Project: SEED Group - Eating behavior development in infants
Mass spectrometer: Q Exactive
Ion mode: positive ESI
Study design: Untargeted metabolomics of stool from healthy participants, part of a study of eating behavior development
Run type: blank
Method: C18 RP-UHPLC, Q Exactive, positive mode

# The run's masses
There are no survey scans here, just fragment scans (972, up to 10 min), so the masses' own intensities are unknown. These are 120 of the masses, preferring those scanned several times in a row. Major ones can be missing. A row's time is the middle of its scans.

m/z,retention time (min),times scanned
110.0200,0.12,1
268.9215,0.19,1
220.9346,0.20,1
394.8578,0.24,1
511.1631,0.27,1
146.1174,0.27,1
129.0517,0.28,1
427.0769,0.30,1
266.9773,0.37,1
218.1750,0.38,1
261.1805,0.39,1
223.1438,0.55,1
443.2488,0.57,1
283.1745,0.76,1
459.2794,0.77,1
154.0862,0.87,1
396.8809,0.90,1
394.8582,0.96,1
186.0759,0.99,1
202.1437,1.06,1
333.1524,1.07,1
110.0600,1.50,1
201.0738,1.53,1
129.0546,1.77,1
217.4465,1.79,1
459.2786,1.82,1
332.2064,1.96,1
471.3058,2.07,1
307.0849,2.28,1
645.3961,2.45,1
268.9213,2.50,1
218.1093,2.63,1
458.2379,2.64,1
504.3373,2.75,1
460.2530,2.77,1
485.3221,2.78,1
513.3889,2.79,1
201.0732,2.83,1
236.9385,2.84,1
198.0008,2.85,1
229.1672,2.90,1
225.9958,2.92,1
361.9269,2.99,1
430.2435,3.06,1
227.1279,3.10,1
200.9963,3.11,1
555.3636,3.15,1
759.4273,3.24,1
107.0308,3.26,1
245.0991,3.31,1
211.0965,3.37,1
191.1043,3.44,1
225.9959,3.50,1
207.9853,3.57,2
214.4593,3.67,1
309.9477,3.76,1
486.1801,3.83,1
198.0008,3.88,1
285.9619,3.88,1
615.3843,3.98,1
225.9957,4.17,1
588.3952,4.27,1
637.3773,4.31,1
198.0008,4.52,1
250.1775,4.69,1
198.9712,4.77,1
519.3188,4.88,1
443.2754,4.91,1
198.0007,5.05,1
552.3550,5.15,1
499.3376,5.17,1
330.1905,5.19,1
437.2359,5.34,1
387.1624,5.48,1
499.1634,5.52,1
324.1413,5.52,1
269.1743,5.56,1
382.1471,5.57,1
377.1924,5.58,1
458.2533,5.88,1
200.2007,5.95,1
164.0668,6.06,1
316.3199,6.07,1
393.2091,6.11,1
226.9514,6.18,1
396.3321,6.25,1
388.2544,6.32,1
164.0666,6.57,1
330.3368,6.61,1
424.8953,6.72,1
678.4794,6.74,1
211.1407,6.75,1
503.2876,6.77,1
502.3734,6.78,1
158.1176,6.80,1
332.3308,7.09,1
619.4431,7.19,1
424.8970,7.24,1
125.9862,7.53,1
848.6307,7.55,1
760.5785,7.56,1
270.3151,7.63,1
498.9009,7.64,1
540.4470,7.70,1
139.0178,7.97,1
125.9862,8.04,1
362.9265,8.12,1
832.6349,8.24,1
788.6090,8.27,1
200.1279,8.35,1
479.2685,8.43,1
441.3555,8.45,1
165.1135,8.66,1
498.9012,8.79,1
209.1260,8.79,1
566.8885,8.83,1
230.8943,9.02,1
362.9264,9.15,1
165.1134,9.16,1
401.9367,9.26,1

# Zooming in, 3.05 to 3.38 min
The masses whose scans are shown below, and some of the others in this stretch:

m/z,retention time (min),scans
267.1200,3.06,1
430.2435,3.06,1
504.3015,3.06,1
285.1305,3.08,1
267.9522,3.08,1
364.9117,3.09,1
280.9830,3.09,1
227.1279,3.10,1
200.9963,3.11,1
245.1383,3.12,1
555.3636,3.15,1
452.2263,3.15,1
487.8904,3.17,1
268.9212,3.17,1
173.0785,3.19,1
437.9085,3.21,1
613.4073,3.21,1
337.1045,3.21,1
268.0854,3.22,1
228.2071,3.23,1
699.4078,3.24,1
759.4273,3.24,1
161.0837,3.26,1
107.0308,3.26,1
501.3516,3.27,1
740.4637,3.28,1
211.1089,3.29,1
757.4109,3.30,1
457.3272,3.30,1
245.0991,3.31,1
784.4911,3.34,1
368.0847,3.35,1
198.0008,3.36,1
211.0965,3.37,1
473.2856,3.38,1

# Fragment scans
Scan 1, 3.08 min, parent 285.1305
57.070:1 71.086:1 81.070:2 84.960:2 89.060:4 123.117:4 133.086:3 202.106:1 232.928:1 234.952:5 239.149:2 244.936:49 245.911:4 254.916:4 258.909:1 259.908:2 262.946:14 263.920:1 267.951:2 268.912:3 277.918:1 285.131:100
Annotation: Best ion formula, uncertain: C12H22NaO6+. This ion alone may not settle the call.

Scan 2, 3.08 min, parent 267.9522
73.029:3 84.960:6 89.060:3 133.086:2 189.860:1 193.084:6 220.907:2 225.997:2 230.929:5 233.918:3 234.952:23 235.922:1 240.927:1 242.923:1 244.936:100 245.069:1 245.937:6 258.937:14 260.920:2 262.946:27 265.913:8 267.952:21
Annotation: Likely inorganic or metal-containing ion.

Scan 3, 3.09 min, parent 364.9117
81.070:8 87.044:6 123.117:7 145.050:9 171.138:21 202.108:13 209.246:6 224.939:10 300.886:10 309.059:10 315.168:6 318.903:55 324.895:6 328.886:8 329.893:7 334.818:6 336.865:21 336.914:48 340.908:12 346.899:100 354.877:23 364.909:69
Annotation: Likely inorganic or metal-containing ion.

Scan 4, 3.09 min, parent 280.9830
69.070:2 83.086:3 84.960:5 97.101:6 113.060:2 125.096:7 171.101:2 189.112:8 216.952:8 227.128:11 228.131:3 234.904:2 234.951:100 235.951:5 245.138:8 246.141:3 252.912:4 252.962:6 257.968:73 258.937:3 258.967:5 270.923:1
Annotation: Likely inorganic or metal-containing ion.

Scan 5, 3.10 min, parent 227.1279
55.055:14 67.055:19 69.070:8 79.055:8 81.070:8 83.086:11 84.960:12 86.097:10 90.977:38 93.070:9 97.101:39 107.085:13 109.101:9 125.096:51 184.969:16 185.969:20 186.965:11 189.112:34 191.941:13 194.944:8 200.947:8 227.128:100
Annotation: Neutral losses: C6H10O4 to 81.070. Small ions: 125.096 C8H13O+, 109.101 C8H13+, 107.085 C8H11+, 97.101 C7H13+, 93.070 C7H9+, 86.097 C5H12N+, 83.086 C6H11+, 81.070 C6H9+, 79.055 C6H7+, 69.070 C5H9+, 67.055 C5H7+, 55.055 C4H7+. Often a marker: 86.097 (leucine or isoleucine immonium); isomers are possible. Formula: undetermined. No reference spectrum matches.

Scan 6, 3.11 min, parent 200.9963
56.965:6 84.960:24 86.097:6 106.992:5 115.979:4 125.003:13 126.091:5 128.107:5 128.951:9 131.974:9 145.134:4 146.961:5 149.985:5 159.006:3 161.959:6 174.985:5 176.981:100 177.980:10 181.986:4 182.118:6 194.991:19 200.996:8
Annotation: Likely inorganic or metal-containing ion.

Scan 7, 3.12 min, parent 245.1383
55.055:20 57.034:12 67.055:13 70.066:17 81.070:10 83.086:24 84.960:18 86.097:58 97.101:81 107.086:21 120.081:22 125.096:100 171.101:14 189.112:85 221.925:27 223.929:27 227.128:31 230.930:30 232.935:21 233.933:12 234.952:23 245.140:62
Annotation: Neutral losses: H2O to 227.128, C6H10O5 to 83.086. Small ions: 125.096 C8H13O+, 120.081 C8H10N+, 107.086 C8H11+, 97.101 C7H13+, 86.097 C5H12N+, 83.086 C6H11+, 81.070 C6H9+, 70.066 C4H8N+, 67.055 C5H7+, 57.034 C3H5O+, 55.055 C4H7+. Often a marker: 120.081 (phenylalanine immonium), 86.097 (leucine or isoleucine immonium), 70.066 (proline immonium); isomers are possible. Formula: undetermined. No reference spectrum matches.

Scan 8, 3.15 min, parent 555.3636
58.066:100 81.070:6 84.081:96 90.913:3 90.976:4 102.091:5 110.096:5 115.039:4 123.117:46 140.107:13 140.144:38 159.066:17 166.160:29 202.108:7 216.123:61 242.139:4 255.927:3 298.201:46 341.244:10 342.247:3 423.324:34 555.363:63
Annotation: Likely formula C29H50N2O8 ([M+H]+, ion C29H51N2O8+).
Assigned peaks:
  555.363: C29H51N2O8+ (precursor)
  341.244: C18H33N2O4+
  298.201: C16H28NO4+
  242.139: C12H20NO4+
  216.123: C10H18NO4+
  202.108: C9H16NO4+
  166.160: C11H20N+
  159.066: C7H11O4+
  140.144: C9H18N+
  140.107: C8H14NO+
  123.117: C9H15+
  115.039: C5H7O3+
  110.096: C7H12N+
  102.091: C5H12NO+
  84.081: C5H10N+
  81.070: C6H9+
  58.066: C3H8N+

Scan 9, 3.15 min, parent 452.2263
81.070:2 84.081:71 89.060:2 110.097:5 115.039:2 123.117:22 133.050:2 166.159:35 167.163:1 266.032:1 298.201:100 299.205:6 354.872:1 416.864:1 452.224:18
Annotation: Tentatively COC(=O)CCC(=O)OCCN1C(C)(C)CC(OC(=O)CCC(=O)OC)CC1(C)C (C21H35NO8, [M+Na]+).
Ranked candidates for C21H35NO8 [M+Na]+:
  COC(=O)CCC(=O)OCCN1C(C)(C)CC(OC(=O)CCC(=O)OC)CC1(C)C (0.52)
  not listed (0.48)
Assigned peaks:
  452.224: C21H35NNaO8+ (precursor)
  298.201: C16H28NO4+
  166.159: C11H20N+
  123.117: C9H15+
  110.097: C7H12N+
  84.081: C5H10N+

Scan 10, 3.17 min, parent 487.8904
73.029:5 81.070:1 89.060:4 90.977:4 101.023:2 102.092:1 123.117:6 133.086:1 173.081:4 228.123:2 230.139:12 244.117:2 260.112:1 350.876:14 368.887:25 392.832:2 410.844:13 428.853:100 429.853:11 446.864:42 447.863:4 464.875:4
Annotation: Likely inorganic or metal-containing ion.

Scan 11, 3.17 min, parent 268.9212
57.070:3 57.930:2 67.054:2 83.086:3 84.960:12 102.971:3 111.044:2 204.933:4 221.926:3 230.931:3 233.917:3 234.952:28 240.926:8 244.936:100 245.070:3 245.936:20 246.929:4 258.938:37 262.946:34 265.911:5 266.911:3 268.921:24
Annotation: Likely inorganic or metal-containing ion.

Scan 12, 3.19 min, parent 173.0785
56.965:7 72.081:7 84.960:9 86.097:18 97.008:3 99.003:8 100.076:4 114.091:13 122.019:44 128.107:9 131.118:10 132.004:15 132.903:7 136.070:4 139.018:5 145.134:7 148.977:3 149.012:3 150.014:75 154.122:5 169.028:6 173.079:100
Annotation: Small ions: 100.076 C5H10NO+. Formula: undetermined. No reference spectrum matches.

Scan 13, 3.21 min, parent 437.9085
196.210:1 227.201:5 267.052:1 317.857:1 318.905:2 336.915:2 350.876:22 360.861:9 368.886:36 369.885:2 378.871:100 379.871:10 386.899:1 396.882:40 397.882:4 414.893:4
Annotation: Likely inorganic or metal-containing ion.

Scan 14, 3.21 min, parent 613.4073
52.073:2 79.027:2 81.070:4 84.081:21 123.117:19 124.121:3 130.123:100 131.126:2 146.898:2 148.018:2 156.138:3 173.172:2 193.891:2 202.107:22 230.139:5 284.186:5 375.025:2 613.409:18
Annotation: Small ions: 130.123 C7H16NO+, 123.117 C9H15+, 84.081 C5H10N+. Often a marker: 84.081 (lysine or pipecolate immonium); isomers are possible. Formula candidates: C32H57N2O9+, score 0.16. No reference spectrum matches.

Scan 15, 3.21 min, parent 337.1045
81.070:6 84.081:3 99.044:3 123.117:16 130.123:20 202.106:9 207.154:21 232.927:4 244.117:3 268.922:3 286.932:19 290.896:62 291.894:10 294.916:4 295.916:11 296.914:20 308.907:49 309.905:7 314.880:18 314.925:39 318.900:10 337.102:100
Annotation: Small ions: 130.123 C7H16NO+, 123.117 C9H15+, 84.081 C5H10N+, 81.070 C6H9+. Formula: undetermined. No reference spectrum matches.

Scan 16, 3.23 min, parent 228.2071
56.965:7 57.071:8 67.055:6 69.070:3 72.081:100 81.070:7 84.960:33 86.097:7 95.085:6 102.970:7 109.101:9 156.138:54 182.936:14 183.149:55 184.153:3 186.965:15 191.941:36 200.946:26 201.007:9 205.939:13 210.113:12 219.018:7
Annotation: Composition C12H26N3O+; not identified further. A better scan would help confirm this.
Assigned peaks:
  183.149: C10H19N2O+
  156.138: C9H18NO+
  109.101: C8H13+
  95.085: C7H11+
  86.097: C5H12N+
  81.070: C6H9+
  72.081: C4H10N+
  67.055: C5H7+
  57.071: C4H9+

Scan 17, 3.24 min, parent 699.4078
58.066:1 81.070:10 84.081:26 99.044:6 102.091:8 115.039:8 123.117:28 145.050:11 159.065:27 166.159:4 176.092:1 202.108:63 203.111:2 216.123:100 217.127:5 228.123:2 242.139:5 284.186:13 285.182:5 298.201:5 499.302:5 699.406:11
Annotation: Best ion formula, uncertain: C36H55N6O8+. This ion alone may not settle the call.
Assigned peaks:
  699.406: C36H55N6O8+ (precursor)
  298.201: C16H28NO4+
  202.108: C9H16NO4+
  166.159: C11H20N+
  159.065: C7H11O4+
  145.050: C6H9O4+
  123.117: C9H15+
  115.039: C5H7O3+
  102.091: C5H12NO+
  99.044: C5H7O2+
  84.081: C5H10N+
  81.070: C6H9+

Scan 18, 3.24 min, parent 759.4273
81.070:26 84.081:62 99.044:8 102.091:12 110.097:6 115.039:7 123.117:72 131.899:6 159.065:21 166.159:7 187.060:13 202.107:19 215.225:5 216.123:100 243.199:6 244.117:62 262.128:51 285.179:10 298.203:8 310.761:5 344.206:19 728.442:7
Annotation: Small ions: 166.159 C11H20N+, 123.117 C9H15+, 115.039 C5H7O3+, 110.097 C7H12N+, 102.091 C5H12NO+, 99.044 C5H7O2+, 84.081 C5H10N+, 81.070 C6H9+. Often a marker: 84.081 (lysine or pipecolate immonium); isomers are possible. Formula candidates: C37H63N2O14+, score 0.11. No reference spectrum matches.

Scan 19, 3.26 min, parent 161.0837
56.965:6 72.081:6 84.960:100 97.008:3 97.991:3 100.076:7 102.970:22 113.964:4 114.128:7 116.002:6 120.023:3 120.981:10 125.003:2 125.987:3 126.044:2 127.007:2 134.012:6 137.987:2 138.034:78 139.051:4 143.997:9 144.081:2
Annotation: Small ions: 72.081 C4H10N+. Formula: undetermined. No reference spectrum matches.

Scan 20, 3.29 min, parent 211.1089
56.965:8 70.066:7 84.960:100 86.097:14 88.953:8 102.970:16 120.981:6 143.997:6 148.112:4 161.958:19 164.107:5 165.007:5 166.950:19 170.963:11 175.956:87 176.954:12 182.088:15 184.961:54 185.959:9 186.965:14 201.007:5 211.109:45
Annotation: Small ions: 86.097 C5H12N+, 70.066 C4H8N+. Formula: undetermined. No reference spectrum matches.

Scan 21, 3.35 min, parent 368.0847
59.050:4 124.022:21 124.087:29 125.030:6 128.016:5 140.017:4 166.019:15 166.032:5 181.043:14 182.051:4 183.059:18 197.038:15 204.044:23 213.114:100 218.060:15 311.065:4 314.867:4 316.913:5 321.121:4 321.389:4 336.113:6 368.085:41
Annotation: Formula: undetermined. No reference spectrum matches.

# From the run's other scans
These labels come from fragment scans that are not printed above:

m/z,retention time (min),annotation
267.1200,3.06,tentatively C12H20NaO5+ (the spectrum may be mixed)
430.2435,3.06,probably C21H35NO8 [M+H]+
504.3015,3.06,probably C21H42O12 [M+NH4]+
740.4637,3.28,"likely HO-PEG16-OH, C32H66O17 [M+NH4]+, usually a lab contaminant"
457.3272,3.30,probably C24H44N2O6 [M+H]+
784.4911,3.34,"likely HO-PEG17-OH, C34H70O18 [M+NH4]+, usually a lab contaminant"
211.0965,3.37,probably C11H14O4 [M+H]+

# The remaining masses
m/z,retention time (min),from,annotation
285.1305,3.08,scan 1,tentatively C12H22NaO6+
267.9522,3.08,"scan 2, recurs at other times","probably an inorganic or metal-containing ion (perhaps background, or a peak's tail)"
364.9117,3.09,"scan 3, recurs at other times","probably an inorganic or metal-containing ion (perhaps background, or a peak's tail)"
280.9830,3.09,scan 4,probably an inorganic or metal-containing ion
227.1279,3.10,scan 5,no label
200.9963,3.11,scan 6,probably an inorganic or metal-containing ion
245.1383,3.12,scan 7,no label
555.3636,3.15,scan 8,probably C29H50N2O8 [M+H]+
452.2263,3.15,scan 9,"tentatively COC(=O)CCC(=O)OCCN1C(C)(C)CC(OC(=O)CCC(=O)OC)CC1(C)C, C21H35NO8 [M+Na]+, usually a lab contaminant"
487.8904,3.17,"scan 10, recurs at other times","probably an inorganic or metal-containing ion (perhaps background, or a peak's tail)"
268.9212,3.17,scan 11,probably an inorganic or metal-containing ion
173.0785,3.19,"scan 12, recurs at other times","no label (perhaps background, or a peak's tail)"
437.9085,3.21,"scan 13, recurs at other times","probably an inorganic or metal-containing ion (perhaps background, or a peak's tail)"
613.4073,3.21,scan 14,no label
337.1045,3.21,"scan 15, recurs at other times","no label (perhaps background, or a peak's tail)"
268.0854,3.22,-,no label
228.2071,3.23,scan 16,probably C12H26N3O+
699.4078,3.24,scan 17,tentatively C36H55N6O8+
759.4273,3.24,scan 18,no label
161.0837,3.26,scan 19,no label
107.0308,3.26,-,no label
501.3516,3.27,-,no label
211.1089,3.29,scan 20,no label
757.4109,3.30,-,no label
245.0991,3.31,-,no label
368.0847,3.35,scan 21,no label
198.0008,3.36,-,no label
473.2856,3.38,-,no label